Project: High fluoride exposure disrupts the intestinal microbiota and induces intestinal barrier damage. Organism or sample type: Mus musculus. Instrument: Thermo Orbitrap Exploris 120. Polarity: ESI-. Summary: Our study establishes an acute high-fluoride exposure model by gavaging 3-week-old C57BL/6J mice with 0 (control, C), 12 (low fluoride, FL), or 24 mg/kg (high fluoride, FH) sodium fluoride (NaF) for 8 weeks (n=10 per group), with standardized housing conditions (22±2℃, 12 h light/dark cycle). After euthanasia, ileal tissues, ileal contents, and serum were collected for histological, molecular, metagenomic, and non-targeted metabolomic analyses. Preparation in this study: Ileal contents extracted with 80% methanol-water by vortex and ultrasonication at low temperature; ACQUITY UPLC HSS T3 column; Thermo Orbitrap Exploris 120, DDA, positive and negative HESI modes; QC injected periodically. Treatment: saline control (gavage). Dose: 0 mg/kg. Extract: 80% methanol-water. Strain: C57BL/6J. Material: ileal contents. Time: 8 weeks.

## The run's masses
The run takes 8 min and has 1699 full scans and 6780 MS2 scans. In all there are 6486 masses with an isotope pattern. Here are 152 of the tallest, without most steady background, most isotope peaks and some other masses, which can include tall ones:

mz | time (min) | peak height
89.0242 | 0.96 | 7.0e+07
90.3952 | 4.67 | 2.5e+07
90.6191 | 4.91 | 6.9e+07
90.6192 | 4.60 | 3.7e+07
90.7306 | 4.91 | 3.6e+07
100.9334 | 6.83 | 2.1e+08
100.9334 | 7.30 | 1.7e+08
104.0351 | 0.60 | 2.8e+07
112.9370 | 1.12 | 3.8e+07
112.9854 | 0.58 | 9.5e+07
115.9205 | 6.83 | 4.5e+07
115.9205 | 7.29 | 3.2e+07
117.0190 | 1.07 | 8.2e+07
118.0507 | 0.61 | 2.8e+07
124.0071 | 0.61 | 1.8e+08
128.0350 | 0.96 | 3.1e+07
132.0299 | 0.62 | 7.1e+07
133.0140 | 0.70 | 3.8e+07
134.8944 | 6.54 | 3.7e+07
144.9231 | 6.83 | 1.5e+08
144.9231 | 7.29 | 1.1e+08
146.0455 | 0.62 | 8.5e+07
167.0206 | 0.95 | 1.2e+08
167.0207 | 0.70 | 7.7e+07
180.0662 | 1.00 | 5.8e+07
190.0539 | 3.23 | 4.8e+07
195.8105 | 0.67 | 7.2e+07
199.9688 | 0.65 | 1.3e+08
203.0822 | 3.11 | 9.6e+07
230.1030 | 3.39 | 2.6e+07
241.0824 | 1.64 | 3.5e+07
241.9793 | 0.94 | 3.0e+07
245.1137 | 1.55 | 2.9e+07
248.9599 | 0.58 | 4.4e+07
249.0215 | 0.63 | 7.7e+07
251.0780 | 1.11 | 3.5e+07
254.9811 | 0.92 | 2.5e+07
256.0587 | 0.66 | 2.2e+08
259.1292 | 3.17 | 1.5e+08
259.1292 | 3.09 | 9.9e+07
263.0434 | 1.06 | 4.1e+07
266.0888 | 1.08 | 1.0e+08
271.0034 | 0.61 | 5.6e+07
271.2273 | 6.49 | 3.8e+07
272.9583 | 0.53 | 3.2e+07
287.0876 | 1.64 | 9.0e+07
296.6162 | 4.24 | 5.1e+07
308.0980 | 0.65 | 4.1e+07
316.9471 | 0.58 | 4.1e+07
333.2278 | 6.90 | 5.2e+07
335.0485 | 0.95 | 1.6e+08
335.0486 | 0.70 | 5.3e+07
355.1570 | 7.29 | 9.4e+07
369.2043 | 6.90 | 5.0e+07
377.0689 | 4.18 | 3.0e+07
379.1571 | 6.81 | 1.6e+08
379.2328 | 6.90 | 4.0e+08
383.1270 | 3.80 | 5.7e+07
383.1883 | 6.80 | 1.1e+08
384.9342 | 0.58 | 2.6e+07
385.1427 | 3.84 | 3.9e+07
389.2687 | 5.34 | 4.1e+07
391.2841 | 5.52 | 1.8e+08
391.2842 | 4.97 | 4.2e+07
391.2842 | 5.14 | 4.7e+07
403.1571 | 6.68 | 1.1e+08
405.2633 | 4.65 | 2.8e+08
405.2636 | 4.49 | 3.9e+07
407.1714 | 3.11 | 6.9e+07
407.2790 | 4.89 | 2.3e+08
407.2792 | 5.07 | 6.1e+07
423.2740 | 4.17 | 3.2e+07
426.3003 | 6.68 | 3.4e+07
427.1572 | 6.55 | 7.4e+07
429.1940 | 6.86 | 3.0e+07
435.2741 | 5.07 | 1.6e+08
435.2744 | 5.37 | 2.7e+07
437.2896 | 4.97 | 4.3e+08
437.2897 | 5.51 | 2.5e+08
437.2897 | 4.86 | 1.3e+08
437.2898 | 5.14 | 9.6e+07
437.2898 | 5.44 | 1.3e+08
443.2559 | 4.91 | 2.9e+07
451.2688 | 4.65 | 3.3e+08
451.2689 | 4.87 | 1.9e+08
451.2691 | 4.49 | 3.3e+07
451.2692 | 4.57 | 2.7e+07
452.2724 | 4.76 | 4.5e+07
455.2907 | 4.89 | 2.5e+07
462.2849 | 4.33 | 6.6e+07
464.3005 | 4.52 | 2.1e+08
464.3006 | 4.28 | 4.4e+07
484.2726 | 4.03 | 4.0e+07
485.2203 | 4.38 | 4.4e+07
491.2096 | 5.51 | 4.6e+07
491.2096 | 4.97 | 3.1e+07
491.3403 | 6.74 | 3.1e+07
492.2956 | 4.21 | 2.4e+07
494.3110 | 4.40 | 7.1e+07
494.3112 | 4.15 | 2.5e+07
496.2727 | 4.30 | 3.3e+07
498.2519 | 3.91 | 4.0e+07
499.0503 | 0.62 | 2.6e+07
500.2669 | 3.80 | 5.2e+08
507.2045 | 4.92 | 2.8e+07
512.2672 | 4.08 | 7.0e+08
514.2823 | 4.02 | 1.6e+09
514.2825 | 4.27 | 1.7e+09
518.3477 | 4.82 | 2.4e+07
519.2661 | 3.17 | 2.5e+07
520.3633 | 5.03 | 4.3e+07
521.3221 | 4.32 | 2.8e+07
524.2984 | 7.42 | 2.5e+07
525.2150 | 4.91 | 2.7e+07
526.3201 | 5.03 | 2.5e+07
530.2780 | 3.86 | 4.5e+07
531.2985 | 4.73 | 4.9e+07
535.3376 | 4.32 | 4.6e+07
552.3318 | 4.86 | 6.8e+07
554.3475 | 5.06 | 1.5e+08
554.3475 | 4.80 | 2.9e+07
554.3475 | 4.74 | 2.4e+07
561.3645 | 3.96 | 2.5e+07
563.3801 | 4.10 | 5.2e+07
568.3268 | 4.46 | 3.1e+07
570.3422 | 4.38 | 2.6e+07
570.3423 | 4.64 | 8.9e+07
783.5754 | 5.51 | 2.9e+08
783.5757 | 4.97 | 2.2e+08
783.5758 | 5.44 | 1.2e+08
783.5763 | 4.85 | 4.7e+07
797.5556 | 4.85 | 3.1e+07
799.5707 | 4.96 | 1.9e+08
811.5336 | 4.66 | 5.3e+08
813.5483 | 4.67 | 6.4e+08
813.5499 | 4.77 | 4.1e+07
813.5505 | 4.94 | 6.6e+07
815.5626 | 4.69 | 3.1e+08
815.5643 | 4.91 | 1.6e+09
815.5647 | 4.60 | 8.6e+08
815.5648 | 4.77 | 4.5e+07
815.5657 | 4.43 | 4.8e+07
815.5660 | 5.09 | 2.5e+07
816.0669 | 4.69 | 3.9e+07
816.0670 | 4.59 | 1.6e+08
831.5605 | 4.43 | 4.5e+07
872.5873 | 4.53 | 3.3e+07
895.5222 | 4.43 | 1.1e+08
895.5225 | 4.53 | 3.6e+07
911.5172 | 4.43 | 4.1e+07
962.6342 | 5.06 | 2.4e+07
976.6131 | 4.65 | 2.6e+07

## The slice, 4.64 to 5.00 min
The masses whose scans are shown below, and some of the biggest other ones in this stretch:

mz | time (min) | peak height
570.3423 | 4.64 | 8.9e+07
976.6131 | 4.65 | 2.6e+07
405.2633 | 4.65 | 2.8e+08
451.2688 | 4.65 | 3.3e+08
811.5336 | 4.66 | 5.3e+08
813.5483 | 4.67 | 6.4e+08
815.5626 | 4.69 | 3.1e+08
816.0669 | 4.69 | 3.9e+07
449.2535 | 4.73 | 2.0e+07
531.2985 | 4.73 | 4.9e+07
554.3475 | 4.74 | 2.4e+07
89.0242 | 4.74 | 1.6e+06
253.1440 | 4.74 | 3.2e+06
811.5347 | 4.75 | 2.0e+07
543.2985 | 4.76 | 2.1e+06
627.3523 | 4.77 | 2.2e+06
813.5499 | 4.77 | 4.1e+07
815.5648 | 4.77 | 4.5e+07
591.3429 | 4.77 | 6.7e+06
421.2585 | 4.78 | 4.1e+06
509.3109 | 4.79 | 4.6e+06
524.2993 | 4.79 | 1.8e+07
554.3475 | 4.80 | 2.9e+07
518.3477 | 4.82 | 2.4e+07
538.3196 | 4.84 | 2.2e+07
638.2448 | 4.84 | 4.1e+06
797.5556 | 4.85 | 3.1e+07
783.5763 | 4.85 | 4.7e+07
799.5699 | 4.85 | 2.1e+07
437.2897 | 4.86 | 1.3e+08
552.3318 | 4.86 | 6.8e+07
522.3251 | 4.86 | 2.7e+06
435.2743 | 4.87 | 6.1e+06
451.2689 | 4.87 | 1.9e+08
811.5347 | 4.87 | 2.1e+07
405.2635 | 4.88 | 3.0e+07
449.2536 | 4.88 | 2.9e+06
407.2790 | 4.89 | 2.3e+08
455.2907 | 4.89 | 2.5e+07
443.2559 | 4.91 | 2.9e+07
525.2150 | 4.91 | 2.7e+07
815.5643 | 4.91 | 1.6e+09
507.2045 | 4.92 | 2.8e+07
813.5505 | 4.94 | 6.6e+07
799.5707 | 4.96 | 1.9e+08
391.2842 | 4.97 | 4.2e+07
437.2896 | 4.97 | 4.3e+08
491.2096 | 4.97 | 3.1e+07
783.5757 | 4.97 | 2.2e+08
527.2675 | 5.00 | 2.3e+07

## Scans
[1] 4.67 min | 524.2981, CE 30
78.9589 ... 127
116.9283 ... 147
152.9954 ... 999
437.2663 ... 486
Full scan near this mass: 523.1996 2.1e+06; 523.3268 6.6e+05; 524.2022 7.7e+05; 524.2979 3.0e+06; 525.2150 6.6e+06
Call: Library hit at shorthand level: LPS 18:0 | C24H48NO9P | [M-H]-. Class: lysophosphatidylserine.
Peaks: 437.2663: C21H42O7P- loss of C3H5NO2; 152.9954: C3H6O5P-; 78.9589: O3P-

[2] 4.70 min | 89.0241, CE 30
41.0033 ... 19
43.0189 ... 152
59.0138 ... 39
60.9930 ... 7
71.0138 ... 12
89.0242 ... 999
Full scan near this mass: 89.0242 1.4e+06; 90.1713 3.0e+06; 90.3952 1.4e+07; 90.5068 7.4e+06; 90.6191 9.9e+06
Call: Composition C3H5O3-; not identified further. (p = 1.00).
Peaks: 89.0242: C3H5O3- precursor; 71.0138: C3H3O2- loss of H2O; 60.9930: CHO3- loss of C2H4; 59.0138: C2H3O2- loss of CH2O; 43.0189: C2H3O- loss of CH2O2; 41.0033: C2HO- loss of CH4O2

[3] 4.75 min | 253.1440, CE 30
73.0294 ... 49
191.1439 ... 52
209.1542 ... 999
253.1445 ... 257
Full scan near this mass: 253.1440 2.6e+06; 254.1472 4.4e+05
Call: Ion C14H21O4-, likely [M-H]- of C14H22O4; structure open. (p = 0.99).
Possible structures for C14H22O4 [M-H]- (probability): 6-methyl-2-(4-methylpent-3-enyl)hept-2-enedioic acid, CC(C)=CCCC(=CCCC(C)C(=O)O)C(=O)O 0.09; CC(=CCCC(C)C(=O)O)CCC=C(C)C(=O)O (in silico) 0.09; 2,4,7,9-tetramethyldeca-2,8-dienedioic acid, CC(=CC(C)CCC(C)C=C(C)C(=O)O)C(=O)O 0.04; none of these 0.78
Peaks: 253.1445: C14H21O4- precursor; 209.1542: C13H21O2- loss of CO2; 191.1439: C13H19O- loss of CH2O3; 73.0294: C3H5O2-

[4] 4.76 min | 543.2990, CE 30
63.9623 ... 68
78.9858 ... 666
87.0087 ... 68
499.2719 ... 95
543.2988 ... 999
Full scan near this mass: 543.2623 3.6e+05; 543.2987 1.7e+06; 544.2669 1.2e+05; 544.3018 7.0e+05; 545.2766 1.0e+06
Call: C28H47O8S- fits the precursor's mass; [M-H]- of C28H48O8S. Structure not assigned.
Peaks: 543.2988: C28H47O8S- precursor; 499.2719: C26H43O7S- loss of C2H4O; 87.0087: C3H3O3-; 78.9858: CH3O2S-

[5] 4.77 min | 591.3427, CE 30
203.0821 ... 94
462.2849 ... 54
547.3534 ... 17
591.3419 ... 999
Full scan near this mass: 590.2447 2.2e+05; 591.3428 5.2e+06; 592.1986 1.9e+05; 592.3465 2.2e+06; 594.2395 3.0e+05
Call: Ion C35H47N2O6-, likely [M-H]- of C35H48N2O6; structure open. (p = 0.99). Likely class: Steroids and steroid derivatives.
Possible structures for C35H48N2O6 [M-H]- (probability): CC(CCC(=O)NC(Cc1c[nH]c2ccccc12)C(=O)O)C1CCC2C3C(O)CC4CC(O)CCC4(C)C3CC(=O)C12C (in silico) 0.10; CC(CCC(=O)NC(Cc1c[nH]c2ccccc12)C(=O)O)C1CCC2C3C(=O)C(O)C4CC(O)CCC4(C)C3CCC12C (in silico) 0.03; none of these 0.87
Peaks: 591.3419: C35H47N2O6- precursor; 547.3534: C34H47N2O4- loss of CO2; 462.2849: C26H40NO6-; 203.0821: C11H11N2O2-

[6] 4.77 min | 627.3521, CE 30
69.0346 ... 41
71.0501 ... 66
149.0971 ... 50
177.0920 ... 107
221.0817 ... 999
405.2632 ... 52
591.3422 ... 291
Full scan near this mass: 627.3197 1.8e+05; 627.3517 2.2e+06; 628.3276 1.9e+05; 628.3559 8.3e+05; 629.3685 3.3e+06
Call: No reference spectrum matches. Formula candidates: C36H51O9-, score 0.88. Top candidate: [M-H]- of C36H52O9. Assuming C36H51O9-: assigned ions: 405.2632 C24H37O5-, 221.0817 C12H13O4-, 177.0920 C11H13O2-, 149.0971 C10H13O-, 71.0501 C4H7O-, 69.0346 C4H5O-.

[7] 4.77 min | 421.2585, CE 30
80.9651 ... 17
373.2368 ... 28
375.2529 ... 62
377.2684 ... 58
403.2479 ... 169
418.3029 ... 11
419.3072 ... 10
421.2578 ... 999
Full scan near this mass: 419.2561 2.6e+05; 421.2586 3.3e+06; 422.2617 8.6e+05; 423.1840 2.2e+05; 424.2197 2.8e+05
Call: Composition C24H37O6-; not identified further. (p = 0.99).
Peaks: 421.2578: C24H37O6- precursor; 403.2479: C24H35O5- loss of H2O; 377.2684: C23H37O4- loss of CO2; 375.2529: C23H35O4- loss of CH2O2; 373.2368: C23H33O4- loss of CH4O2

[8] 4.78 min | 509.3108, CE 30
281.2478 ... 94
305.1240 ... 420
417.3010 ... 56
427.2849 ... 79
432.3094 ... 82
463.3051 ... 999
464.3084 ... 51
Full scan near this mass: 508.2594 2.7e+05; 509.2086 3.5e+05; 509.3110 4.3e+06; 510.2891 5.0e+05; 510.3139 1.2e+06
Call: Composition C28H45O8-; not identified further. (p = 0.99).
Peaks: 463.3051: C27H43O6- loss of CH2O2; 427.2849: C27H39O4-; 417.3010: C26H41O4- loss of C2H4O4; 305.1240: C13H21O8-; 281.2478: C18H33O2-

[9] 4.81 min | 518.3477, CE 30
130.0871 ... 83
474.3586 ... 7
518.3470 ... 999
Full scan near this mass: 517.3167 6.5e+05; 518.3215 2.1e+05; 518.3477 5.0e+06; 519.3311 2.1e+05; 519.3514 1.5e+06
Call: Ion C30H48NO6-, likely [M-H]- of C30H49NO6; structure open. (p = 0.98). Likely class: Steroids and steroid derivatives.
Peaks: 518.3470: C30H48NO6- precursor; 474.3586: C29H48NO4- loss of CO2; 130.0871: C6H12NO2-

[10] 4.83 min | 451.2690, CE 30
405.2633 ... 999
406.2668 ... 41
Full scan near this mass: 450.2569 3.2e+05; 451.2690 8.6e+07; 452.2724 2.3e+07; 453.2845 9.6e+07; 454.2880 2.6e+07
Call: Composition C25H39O7-; not identified further. (p = 1.00).
Peaks: 405.2633: C24H37O5- loss of CH2O2

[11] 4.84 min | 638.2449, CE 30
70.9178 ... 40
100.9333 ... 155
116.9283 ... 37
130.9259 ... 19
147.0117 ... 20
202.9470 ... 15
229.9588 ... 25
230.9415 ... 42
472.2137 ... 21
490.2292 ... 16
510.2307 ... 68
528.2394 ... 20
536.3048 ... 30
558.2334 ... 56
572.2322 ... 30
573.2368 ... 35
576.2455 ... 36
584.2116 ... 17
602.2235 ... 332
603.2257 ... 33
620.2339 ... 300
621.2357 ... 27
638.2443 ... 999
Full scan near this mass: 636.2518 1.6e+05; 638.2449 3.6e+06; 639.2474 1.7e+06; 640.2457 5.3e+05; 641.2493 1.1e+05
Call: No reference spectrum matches. Formula: undetermined. Mass differences fit H2O to 620.2339, 2 H2O to 602.2235.

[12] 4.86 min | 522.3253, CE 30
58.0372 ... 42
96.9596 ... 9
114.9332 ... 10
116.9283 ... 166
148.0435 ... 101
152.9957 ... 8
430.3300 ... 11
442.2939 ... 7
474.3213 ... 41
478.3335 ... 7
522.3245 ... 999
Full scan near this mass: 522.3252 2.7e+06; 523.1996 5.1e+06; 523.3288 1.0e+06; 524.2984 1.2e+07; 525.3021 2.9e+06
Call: Best ion formula, uncertain: C29H48NO5S-.

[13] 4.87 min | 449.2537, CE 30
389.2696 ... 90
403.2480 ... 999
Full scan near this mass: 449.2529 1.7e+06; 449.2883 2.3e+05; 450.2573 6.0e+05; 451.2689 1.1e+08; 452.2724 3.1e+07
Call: Composition C25H37O7-; not identified further. (p = 0.99). Likely class: Steroids and steroid derivatives.
Peaks: 403.2480: C24H35O5- loss of CH2O2

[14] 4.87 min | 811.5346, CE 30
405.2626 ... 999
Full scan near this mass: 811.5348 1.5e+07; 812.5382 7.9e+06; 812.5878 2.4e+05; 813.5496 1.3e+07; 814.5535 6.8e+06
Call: Composition C48H75O10-; not identified further. (p = 0.98). Likely class: Steroids and steroid derivatives.
Peaks: 405.2626: C24H37O5-

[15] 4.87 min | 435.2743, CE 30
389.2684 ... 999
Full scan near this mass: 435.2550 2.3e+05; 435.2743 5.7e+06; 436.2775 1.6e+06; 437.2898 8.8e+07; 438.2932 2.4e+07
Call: Composition C25H39O6-; not identified further. (p = 1.00). Likely class: Steroids and steroid derivatives.
Peaks: 389.2684: C24H37O4- loss of CH2O2

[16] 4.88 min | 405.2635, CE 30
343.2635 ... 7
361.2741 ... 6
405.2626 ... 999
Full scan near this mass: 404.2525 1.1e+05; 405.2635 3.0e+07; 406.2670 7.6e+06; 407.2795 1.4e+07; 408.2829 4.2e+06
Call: Ion C24H37O5-, likely [M-H]- of C24H38O5; structure open. (p = 0.97). Likely class: Steroids and steroid derivatives.
Possible structures for C24H38O5 [M-H]- (probability): 3-Dehydrocholic acid, CC(CCC(=O)O)C1CCC2C3C(O)CC4CC(=O)CCC4(C)C3CC(O)C12C 0.09; CC12CCC3C(CCC4CC(O)CCC43C)C1CCC2CCC(C(=O)O)C(=O)O 0.05; 3alpha,12beta-Dihydroxy-11-oxo-5beta-cholan-24-oic Acid, CC(CCC(=O)O)C1CCC2C3CCC4CC(O)CCC4(C)C3C(=O)C(O)C12C 0.05; 6beta,12alpha-Dihydroxy-3-oxo-5beta-cholan-24-oic Acid, CC(CCC(=O)O)C1CCC2C3CC(O)C4CC(=O)CCC4(C)C3CC(O)C12C 0.04; none of these 0.77
Peaks: 405.2626: C24H37O5- precursor; 361.2741: C23H37O3- loss of CO2; 343.2635: C23H35O2- loss of CH2O3

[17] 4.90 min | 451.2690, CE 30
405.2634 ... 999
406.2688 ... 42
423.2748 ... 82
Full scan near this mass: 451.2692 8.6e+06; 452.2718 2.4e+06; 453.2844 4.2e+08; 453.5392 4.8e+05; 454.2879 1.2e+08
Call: Composition C25H39O7-; not identified further. (p = 1.00). Likely class: Steroids and steroid derivatives.
Peaks: 423.2748: C24H39O6- loss of CO; 405.2634: C24H37O5- loss of CH2O2

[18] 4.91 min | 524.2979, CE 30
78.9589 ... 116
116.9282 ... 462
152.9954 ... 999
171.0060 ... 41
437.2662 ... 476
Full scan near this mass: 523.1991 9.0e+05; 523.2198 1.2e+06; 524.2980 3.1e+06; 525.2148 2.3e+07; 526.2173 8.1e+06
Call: LPS 18:0, C24H48NO9P, [M-H]- (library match).
Peaks: 437.2662: C21H42O7P- loss of C3H5NO2; 171.0060: C3H8O6P-; 152.9954: C3H6O5P-; 78.9589: O3P-

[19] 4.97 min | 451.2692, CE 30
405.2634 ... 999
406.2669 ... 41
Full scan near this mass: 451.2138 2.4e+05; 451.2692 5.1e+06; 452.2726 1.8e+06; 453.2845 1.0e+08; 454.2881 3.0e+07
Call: Composition C25H39O7-; not identified further. (p = 1.00). Likely class: Steroids and steroid derivatives.
Peaks: 405.2634: C24H37O5- loss of CH2O2

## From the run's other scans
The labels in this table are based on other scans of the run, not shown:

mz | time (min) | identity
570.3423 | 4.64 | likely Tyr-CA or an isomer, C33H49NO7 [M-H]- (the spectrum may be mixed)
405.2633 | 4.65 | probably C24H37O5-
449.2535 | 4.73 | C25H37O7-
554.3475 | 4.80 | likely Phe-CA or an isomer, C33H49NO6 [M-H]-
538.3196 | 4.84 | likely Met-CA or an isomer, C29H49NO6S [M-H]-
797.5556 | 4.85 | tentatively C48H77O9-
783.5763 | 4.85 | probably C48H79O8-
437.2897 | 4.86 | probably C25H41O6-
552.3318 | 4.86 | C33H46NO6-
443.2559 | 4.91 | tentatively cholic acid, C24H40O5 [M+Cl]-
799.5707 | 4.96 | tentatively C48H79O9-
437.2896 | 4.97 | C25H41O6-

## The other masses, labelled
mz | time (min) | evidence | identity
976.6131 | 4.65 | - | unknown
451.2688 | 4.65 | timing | probably [M+HCOO]- of the molecule that gives 405.2633 (C24H38O5)
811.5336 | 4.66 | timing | probably [2M-H]- of the molecule that gives 405.2633 (C24H38O5)
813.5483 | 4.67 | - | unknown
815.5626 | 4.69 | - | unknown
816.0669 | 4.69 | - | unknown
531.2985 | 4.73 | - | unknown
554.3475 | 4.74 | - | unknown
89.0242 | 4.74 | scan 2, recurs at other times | C3H5O3- (perhaps background, or a peak's tail)
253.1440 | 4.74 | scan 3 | probably C14H22O4 [M-H]-
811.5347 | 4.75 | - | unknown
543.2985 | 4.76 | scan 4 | probably C28H48O8S [M-H]-
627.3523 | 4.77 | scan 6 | unknown
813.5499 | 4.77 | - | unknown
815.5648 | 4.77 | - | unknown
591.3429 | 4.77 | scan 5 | probably C35H48N2O6 [M-H]-
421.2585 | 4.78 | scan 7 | C24H37O6-
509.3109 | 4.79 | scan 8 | C28H45O8-
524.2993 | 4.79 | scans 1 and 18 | putatively LPS 18:0, C24H48NO9P [M-H]-
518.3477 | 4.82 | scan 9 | probably C30H49NO6 [M-H]-
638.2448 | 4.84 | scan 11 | unknown
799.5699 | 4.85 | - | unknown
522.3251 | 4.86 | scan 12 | tentatively C29H48NO5S-
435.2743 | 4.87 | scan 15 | C25H39O6-
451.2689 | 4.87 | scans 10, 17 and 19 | C25H39O7-
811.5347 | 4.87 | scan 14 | C48H75O10-
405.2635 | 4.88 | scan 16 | probably C24H38O5 [M-H]-
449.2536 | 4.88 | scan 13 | C25H37O7-
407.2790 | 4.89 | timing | probably [M-H]- of the molecule that gives 443.2559 (tentatively cholic acid)
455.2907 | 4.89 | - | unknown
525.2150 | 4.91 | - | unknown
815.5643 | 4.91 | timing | probably [2M-H]- of the molecule that gives 443.2559 (tentatively cholic acid)
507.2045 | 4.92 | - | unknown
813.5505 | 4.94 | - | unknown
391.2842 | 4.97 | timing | probably [M-H]- of the molecule that gives 437.2896 (C24H40O4)
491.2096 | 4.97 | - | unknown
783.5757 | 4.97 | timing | probably [2M-H]- of the molecule that gives 437.2896 (C24H40O4)
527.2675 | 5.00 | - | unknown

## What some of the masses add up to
- At 4.65 min, 3 masses probably come from one molecule, C24H38O5: 405.2633 [M-H]-, 451.2688 [M+HCOO]- and 811.5336 [2M-H]-.
- At 4.91 min, 3 masses probably come from one molecule, tentatively cholic acid (C24H40O5): 443.2559 [M+Cl]-, 407.2790 [M-H]- and 815.5643 [2M-H]-.
- At 4.97 min, 3 masses probably come from one molecule, C24H40O4: 437.2896 [M+HCOO]-, 391.2842 [M-H]- and 783.5757 [2M-H]-.